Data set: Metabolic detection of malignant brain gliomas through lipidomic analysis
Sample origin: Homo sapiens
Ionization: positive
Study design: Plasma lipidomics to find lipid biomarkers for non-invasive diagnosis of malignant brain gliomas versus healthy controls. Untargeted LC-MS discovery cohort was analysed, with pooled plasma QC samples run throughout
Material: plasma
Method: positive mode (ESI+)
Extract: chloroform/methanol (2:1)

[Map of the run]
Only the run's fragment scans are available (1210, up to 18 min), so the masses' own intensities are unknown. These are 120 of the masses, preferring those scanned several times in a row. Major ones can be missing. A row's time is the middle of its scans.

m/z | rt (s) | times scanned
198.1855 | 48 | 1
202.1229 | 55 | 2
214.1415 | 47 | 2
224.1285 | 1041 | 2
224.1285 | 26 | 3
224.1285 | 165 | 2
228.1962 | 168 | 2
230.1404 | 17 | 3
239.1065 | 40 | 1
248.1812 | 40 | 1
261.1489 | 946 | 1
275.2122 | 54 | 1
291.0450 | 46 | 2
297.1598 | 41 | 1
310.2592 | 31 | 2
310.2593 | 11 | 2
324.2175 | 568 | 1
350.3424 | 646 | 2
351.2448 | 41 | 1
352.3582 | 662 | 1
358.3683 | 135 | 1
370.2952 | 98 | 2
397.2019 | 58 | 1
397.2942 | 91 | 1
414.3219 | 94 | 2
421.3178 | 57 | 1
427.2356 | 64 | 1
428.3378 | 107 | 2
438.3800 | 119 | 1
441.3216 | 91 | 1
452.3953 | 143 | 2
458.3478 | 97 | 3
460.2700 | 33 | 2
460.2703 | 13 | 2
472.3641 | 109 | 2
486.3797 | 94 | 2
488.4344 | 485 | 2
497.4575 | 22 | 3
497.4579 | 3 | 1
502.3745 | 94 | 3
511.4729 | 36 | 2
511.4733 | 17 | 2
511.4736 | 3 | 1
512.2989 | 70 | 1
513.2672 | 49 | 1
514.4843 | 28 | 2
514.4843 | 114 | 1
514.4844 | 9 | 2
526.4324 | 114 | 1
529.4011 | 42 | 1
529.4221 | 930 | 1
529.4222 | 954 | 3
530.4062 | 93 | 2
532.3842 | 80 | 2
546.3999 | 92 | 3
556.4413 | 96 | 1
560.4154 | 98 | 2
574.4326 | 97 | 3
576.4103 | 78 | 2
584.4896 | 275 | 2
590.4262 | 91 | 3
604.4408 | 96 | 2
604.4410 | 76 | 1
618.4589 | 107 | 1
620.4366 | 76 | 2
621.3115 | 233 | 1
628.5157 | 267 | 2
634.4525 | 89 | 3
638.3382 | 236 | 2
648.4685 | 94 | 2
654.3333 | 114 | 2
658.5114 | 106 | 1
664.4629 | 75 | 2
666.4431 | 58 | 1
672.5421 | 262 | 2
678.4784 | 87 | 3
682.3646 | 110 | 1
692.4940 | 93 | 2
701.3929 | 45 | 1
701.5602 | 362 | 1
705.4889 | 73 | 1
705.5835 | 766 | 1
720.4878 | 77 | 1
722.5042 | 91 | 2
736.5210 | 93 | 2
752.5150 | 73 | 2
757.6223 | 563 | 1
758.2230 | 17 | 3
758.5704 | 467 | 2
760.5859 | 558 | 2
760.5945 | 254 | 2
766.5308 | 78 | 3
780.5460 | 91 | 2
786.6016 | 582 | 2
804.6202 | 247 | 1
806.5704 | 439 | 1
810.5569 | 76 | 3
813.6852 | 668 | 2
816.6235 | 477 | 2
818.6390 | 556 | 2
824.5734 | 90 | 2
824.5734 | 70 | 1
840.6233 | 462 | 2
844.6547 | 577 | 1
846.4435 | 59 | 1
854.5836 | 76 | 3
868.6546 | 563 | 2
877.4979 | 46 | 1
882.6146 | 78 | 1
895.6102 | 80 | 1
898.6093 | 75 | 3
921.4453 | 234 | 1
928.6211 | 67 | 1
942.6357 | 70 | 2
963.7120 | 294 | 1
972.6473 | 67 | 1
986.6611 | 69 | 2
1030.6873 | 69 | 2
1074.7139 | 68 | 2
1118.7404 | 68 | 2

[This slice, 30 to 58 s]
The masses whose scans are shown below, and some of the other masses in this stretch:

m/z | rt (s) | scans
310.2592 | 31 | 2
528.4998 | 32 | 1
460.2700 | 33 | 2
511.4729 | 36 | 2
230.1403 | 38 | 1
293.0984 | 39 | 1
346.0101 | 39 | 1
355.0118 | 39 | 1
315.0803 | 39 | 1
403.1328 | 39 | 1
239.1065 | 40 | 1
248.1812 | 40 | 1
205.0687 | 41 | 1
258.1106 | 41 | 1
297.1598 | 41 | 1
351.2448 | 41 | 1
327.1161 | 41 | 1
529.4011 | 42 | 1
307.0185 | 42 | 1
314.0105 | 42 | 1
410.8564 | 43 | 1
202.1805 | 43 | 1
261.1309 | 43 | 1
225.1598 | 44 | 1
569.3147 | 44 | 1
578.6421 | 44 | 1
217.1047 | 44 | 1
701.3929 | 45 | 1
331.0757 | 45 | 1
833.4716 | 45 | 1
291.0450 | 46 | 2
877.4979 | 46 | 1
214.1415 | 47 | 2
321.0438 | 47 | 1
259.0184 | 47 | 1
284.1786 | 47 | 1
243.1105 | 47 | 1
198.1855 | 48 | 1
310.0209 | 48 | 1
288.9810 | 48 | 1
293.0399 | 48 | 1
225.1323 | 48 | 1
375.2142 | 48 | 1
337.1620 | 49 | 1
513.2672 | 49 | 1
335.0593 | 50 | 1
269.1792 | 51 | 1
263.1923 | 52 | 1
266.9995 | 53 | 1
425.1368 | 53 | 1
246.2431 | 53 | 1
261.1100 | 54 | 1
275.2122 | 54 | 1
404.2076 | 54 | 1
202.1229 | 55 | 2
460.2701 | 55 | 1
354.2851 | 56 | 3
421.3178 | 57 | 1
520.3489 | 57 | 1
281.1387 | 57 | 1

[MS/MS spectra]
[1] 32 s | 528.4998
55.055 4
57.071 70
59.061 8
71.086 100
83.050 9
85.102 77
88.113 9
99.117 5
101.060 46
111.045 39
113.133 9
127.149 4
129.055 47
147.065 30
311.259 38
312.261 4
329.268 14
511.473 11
Ion C32H66NO4+, likely [M+NH4]+ of C32H62O4; structure open.
Candidates for C32H62O4 [M+NH4]+, with the chance of each: bis(11-methyldodecyl) hexanedioate, CC(C)CCCCCCCCCCOC(=O)CCCCC(=O)OCCCCCCCCCCC(C)C: 23%; ditridecyl hexanedioate, CCCCCCCCCCCCCOC(=O)CCCCC(=O)OCCCCCCCCCCCCC: 6%; bis(3-butylnonyl) hexanedioate, CCCCCCC(CCCC)CCOC(=O)CCCCC(=O)OCCC(CCCC)CCCCCC: 5%; none of these: 66%
Annotated peaks: 55.055 C4H7+; 57.071 C4H9+; 71.086 C5H11+; 83.050 C5H7O+; 85.102 C6H13+; 99.117 C7H15+; 101.060 C5H9O2+; 111.045 C6H7O2+; 113.133 C8H17+; 129.055 C6H9O3+; 147.065 C6H11O4+; 511.473 C32H63O4+ (loss of NH3)

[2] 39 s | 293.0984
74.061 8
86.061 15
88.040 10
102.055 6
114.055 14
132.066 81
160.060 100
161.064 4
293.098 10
C10H16N2O8, seen as [M+H]+. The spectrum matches EDTA, O=C(O)CN(CCN(CC(=O)O)CC(=O)O)CC(=O)O (MSI level 2). No standard was run, so an isomer is possible.
Annotated peaks: 74.061 C3H8NO+; 86.061 C4H8NO+; 88.040 C3H6NO2+; 102.055 C4H8NO2+; 114.055 C5H8NO2+; 132.066 C5H10NO3+; 160.060 C6H10NO4+ (piece *CCN(CC(=O)O)CC(=O)O); 293.098 precursor

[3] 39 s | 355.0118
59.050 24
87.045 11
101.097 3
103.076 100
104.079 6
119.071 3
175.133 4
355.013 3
Low-mass fragments fit 103.076 C5H11O2+, 87.045 C4H7O2+. Candidate ion formulas, none certain: C14H11O9S+, score 0.28.

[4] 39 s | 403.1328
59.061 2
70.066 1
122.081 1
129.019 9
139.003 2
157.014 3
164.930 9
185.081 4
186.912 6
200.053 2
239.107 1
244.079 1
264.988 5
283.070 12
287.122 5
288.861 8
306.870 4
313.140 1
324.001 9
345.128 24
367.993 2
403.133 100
EGTA, O=C(O)CN(CCOCCOCCN(CC(=O)O)CC(=O)O)CC(=O)O or a close isomer (C14H24N2O10, [M+Na]+).
Candidates for C14H24N2O10 [M+Na]+, with the chance of each: EGTA, O=C(O)CN(CCOCCOCCN(CC(=O)O)CC(=O)O)CC(=O)O: 45%; O=C(O)CN(CC(=O)O)CC(O)CCC(O)CN(CC(=O)O)CC(=O)O: 4%; O=C(O)CN(CCOCCN(CC(=O)O)CC(=O)OCCO)CC(=O)O: 3%; none of these: 48%
Annotated peaks: 59.061 C2H7N2+; 70.066 C4H8N+; 122.081 C4H12NO3+; 129.019 C5H5O4+; 157.014 C6H5O5+; 185.081 C9H13O4+; 244.079 C8H15NNaO6+; 287.122 C10H20N2NaO6+; 345.128 C12H22N2NaO8+ (loss of C2H2O2); 403.133 precursor

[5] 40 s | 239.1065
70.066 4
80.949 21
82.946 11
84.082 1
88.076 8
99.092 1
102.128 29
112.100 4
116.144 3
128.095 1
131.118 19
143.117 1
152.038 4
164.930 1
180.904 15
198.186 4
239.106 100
C8H18N2O4S, seen as [M+H]+; assigned to 4-(2-Hydroxyethyl)-1-piperazineethanesulfonic acid, O=S(=O)(O)CCN1CCN(CCO)CC1. Likely class: Diazinanes.
Candidates for C8H18N2O4S [M+H]+, with the chance of each: 4-(2-Hydroxyethyl)-1-piperazineethanesulfonic acid, O=S(=O)(O)CCN1CCN(CCO)CC1: 96%; none of these: 4%
Annotated peaks: 70.066 C4H8N+; 88.076 C4H10NO+; 102.128 C6H16N+; 116.144 C7H18N+; 131.118 C6H15N2O+ (piece *N1CCN(CCO)CC1); 152.038 C4H10NO3S+ (loss of C4H9NO); 239.106 precursor

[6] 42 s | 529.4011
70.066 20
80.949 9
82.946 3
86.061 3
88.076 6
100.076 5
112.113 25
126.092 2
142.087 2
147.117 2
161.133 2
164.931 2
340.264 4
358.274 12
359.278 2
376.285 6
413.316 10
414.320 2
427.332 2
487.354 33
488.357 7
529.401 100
Rocuronium, C32H53N2O4, [M]+, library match (level 2). SMILES C=CC[N+]1(C2CC3C4CCC5CC(O)C(N6CCOCC6)CC5(C)C4CCC3(C)C2OC(C)=O)CCCC1.
Annotated peaks: 70.066 C4H8N+ pyrrolinium (proline/pyrrolidine immonium); 86.061 C4H8NO+ (piece *N1CCOCC1); 88.076 C4H10NO+ (piece *N1CCOCC1); 100.076 C5H10NO+ methylene-morpholinium; 112.113 C7H14N+; 126.092 C7H12NO+; 142.087 C7H12NO2+; 147.117 C11H15+; 161.133 C12H17+; 340.264 C23H34NO+; 358.274 C23H36NO2+; 376.285 C23H38NO3+; 413.316 C26H41N2O2+; 427.332 C27H43N2O2+; 487.354 C29H47N2O4+ (loss of C3H6); 529.401 precursor

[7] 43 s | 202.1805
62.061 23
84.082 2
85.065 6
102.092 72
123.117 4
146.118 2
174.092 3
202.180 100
Level 2: 4-Hydroxy-1-(2-hydroxyethyl)-2,2,6,6-tetramethylpiperidine | C11H23NO2 | [M+H]+ | CC1(C)CC(O)CC(C)(C)N1CCO.
Annotated peaks: 62.061 C2H8NO+; 84.082 C5H10N+ tetrahydropyridinium (piperidine type); 85.065 C5H9O+; 102.092 C5H12NO+; 123.117 C9H15+; 146.118 C7H16NO2+ (loss of C4H8); 202.180 precursor

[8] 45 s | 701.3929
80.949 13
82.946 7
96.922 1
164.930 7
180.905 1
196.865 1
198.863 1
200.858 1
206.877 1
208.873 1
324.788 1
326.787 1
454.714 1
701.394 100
Ion formula probably C30H62NaO16+. This ion alone may not settle the call.

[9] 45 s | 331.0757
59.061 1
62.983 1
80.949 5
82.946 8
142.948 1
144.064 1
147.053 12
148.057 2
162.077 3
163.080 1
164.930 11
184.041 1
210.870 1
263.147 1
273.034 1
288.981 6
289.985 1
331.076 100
Low-mass fragments fit 162.077 C6H12NO4+, 59.061 C2H7N2+.

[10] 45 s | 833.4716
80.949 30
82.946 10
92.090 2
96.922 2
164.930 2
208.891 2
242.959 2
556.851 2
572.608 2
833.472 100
Ion formula probably C36H74NaO19+. This ion alone may not settle the call.

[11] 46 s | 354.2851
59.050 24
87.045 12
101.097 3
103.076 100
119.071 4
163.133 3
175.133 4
Ion C17H40NO6+, likely [M+NH4]+ of C17H36O6; structure open. Likely class: Organooxygen compounds.
Candidates for C17H36O6 [M+NH4]+, with the chance of each: CCCCOCCOCCOCOCCOCCOCCCC: 42%; none of these: 58%
Annotated peaks: 59.050 C3H7O+; 87.045 C4H7O2+; 103.076 C5H11O2+; 175.133 C9H19O3+

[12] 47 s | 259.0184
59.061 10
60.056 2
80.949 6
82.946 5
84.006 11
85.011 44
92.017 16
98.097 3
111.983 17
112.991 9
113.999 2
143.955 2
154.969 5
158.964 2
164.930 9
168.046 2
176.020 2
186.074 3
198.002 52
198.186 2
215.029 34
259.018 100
Ion C7H12N2NaO3S2+, likely [M+Na]+ of C7H12N2O3S2; structure open.
Candidates for C7H12N2O3S2 [M+Na]+, with the chance of each: NC(=O)CSSCC=CCOC(N)=O (in silico): 12%; none of these: 88%
Annotated peaks: 59.061 C2H7N2+; 84.006 CH3NNaO2+; 85.011 C4H5S+; 92.017 C2H6NOS+; 98.097 C6H12N+; 111.983 C2H3NNaOS+; 113.999 C2H5NNaOS+; 176.020 C6H10NOS2+ (loss of CH2NNaO2); 198.002 C6H9NNaOS2+ (loss of CH3NO2); 215.029 C6H12N2NaOS2+ (loss of CO2); 259.018 precursor

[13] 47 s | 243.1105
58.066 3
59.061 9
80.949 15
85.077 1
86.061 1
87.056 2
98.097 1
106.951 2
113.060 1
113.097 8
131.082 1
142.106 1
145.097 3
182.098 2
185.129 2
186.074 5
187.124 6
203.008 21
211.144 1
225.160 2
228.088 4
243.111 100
Low-mass fragments fit 145.097 C6H13N2O2+, 113.097 C7H13O+, 98.097 C6H12N+, 87.056 C3H7N2O+, 58.066 C3H8N+.

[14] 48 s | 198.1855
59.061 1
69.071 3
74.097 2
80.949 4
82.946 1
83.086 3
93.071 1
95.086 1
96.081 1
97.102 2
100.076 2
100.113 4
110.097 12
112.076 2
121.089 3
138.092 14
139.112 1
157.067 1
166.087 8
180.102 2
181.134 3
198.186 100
Ion formula probably C12H24NO+.

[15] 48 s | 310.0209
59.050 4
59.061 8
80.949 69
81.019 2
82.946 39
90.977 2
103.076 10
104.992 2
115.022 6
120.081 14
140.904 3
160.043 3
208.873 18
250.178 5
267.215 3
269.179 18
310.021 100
Low-mass fragments fit 103.076 C5H11O2+.

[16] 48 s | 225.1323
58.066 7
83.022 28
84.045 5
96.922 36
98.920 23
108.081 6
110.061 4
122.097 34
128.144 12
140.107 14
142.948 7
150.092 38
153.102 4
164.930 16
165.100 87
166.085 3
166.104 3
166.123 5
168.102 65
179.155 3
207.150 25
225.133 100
Low-mass fragments fit 84.045 C4H6NO+.

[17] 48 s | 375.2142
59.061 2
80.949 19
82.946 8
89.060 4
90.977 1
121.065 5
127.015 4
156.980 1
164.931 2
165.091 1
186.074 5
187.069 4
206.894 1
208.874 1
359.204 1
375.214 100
Ion formula probably C20H32NaO5+. A better scan would help confirm this.

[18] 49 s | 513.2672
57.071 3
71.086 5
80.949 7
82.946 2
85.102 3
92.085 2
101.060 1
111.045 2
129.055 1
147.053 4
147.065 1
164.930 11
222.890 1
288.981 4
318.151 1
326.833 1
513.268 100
Low-mass fragments fit 111.045 C6H7O2+, 101.060 C5H9O2+, 85.102 C6H13+, 71.086 C5H11+.

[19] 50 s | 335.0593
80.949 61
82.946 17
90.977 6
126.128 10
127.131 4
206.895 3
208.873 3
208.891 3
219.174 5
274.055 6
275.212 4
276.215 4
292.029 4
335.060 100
Reads as inorganic or metal-containing ion.

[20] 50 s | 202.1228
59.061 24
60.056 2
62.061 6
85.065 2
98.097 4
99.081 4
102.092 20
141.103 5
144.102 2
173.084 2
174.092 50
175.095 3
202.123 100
Ion C13H16NO+, likely [M+H]+ of C13H15NO; structure open. Likely class: Quinolines and derivatives.
Candidates for C13H15NO [M+H]+, with the chance of each: 6-ethoxy-2,4-dimethylquinoline, CCOc1ccc2nc(C)cc(C)c2c1: 46%; none of these: 54%
Annotated peaks: 62.061 C2H8NO+; 98.097 C6H12N+; 99.081 C6H11O+; 102.092 C5H12NO+; 174.092 C11H12NO+ (loss of C2H4); 202.123 precursor

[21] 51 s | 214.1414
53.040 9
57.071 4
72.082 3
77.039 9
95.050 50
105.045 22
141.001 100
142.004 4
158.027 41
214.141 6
Composition C9H21NNaO3+; not identified further. This ion alone may not settle the call. Some main peaks are unassigned, so the spectrum may be mixed.

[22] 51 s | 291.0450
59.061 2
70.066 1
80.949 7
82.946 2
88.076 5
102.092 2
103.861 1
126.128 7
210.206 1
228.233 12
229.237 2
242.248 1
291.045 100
Reads as inorganic or metal-containing ion. A better scan would help confirm this.

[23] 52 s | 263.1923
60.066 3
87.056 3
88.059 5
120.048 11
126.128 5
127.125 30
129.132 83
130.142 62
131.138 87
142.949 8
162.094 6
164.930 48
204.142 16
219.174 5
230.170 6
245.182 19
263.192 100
Mass differences fit H2O to 245.182. Low-mass fragments fit 126.128 C8H16N+.

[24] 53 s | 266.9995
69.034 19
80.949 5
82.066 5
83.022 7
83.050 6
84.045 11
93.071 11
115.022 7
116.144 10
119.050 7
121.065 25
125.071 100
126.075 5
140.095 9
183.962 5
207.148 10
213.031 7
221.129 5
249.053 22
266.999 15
No confident match or formula.

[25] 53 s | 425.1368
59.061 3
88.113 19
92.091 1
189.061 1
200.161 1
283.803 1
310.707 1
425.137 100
Composition C22H26KO6+; not identified further. This ion alone may not settle the call.

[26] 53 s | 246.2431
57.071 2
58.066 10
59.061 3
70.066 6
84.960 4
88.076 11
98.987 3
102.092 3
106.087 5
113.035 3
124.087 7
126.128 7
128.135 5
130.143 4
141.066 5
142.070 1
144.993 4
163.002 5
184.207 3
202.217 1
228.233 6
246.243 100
Ion C14H32NO2+, likely [M+H]+ of C14H31NO2; structure open.
Candidates, with the chance of each: 2-[decyl(2-hydroxyethyl)amino]ethanol, CCCCCCCCCCN(CCO)CCO as [M+H]+: 32%; Myristic acid, CCCCCCCCCCCCCC(=O)O as [M+NH4]+: 32%; none of these: 36%
Annotated peaks: 57.071 C4H9+; 58.066 C3H8N+; 70.066 C4H8N+; 88.076 C4H10NO+; 102.092 C5H12NO+; 106.087 C4H12NO2+; 126.128 C8H16N+; 184.207 C12H26N+ (loss of C2H6O2); 202.217 C12H28NO+ (loss of C2H4O); 228.233 C14H30NO+ (loss of H2O); 246.243 precursor

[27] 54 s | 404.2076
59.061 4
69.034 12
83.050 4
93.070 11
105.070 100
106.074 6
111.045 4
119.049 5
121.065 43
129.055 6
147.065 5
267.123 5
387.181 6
Ion C22H30NO6+, likely [M+NH4]+ of C22H26O6; structure open.
Candidates for C22H26O6 [M+NH4]+, with the chance of each: Cc1ccc(C2OC3COC(c4ccc(C)cc4)OC3C(C(O)CO)O2)cc1: 47%; Cc1ccc(C2OCC(C(O)C(O)C3COC(c4ccc(C)cc4)O3)O2)cc1: 9%; Cc1ccccc1C1OC2COC(c3ccccc3C)OC2C(C(O)CO)O1: 4%; Cc1ccc(C2OCC(C3OC(c4ccc(C)cc4)OC3C(O)CO)O2)cc1: 3%; none of these: 37%
Annotated peaks: 69.034 C4H5O+; 83.050 C5H7O+; 93.070 C7H9+; 105.070 C8H9+; 119.049 C8H7O+; 121.065 C8H9O+; 129.055 C6H9O3+; 147.065 C6H11O4+; 267.123 C14H19O5+; 387.181 C22H27O6+ (loss of NH3)

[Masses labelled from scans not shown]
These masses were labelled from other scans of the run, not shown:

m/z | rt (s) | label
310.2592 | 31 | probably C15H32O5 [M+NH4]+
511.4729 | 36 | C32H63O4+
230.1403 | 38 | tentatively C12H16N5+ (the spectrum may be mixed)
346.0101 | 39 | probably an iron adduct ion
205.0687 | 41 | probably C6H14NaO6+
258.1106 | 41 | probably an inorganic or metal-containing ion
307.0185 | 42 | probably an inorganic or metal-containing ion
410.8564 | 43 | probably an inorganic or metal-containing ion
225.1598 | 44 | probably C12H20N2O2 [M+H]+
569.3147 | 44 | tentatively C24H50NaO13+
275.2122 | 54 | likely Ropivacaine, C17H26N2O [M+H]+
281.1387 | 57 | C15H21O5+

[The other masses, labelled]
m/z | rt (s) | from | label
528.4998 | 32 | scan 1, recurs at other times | probably C32H62O4 [M+NH4]+ (perhaps background, or a peak's tail)
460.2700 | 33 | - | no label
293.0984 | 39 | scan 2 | putatively EDTA, C10H16N2O8 [M+H]+, usually a lab contaminant
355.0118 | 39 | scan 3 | no label
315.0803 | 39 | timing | probably [M+Na]+ of the molecule that gives 293.0984 (putatively EDTA), usually a lab contaminant
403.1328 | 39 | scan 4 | EGTA or an isomer, C14H24N2O10 [M+Na]+, usually a lab contaminant
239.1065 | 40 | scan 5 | 4-(2-Hydroxyethyl)-1-piperazineethanesulfonic acid, C8H18N2O4S [M+H]+, usually a lab contaminant
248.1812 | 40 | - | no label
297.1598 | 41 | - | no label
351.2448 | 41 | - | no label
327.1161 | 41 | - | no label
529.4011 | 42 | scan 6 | putatively Rocuronium, C32H53N2O4 [M]+
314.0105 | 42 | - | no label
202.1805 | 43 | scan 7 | putatively 4-Hydroxy-1-(2-hydroxyethyl)-2,2,6,6-tetramethylpiperidine, C11H23NO2 [M+H]+, usually a lab contaminant
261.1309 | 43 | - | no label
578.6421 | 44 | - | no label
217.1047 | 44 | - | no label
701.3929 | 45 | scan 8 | tentatively C30H62NaO16+
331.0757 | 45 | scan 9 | no label
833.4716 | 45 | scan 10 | tentatively C36H74NaO19+
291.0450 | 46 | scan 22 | probably an inorganic or metal-containing ion
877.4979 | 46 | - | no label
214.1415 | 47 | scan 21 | probably C9H21NNaO3+ (the spectrum may be mixed)
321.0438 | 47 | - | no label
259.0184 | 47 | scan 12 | probably C7H12N2O3S2 [M+Na]+
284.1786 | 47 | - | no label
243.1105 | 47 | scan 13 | no label
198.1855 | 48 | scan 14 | tentatively C12H24NO+
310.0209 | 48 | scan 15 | no label
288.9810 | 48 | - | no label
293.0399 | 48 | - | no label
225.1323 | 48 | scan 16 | no label
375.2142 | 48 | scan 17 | tentatively C20H32NaO5+
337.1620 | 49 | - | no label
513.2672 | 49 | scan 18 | no label
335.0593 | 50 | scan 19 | probably an inorganic or metal-containing ion
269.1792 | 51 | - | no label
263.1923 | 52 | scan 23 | no label
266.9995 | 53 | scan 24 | no label
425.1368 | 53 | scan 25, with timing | probably [M+K]+ of the molecule that gives 404.2076 (C22H26O6)
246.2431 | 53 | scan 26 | probably C14H31NO2 [M+H]+
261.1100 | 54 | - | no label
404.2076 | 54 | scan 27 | probably C22H26O6 [M+NH4]+
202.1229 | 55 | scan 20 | probably C13H15NO [M+H]+
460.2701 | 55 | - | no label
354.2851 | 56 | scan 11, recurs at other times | probably C17H36O6 [M+NH4]+ (perhaps background, or a peak's tail)
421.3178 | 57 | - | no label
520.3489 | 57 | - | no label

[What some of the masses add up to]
- At 39 s, 2 masses probably come from one molecule, putatively EDTA (C10H16N2O8), usually a lab contaminant: 293.0984 [M+H]+ and 315.0803 [M+Na]+.
- At 54 s, 2 masses probably come from one molecule, C22H26O6: 404.2076 [M+NH4]+ and 425.1368 [M+K]+.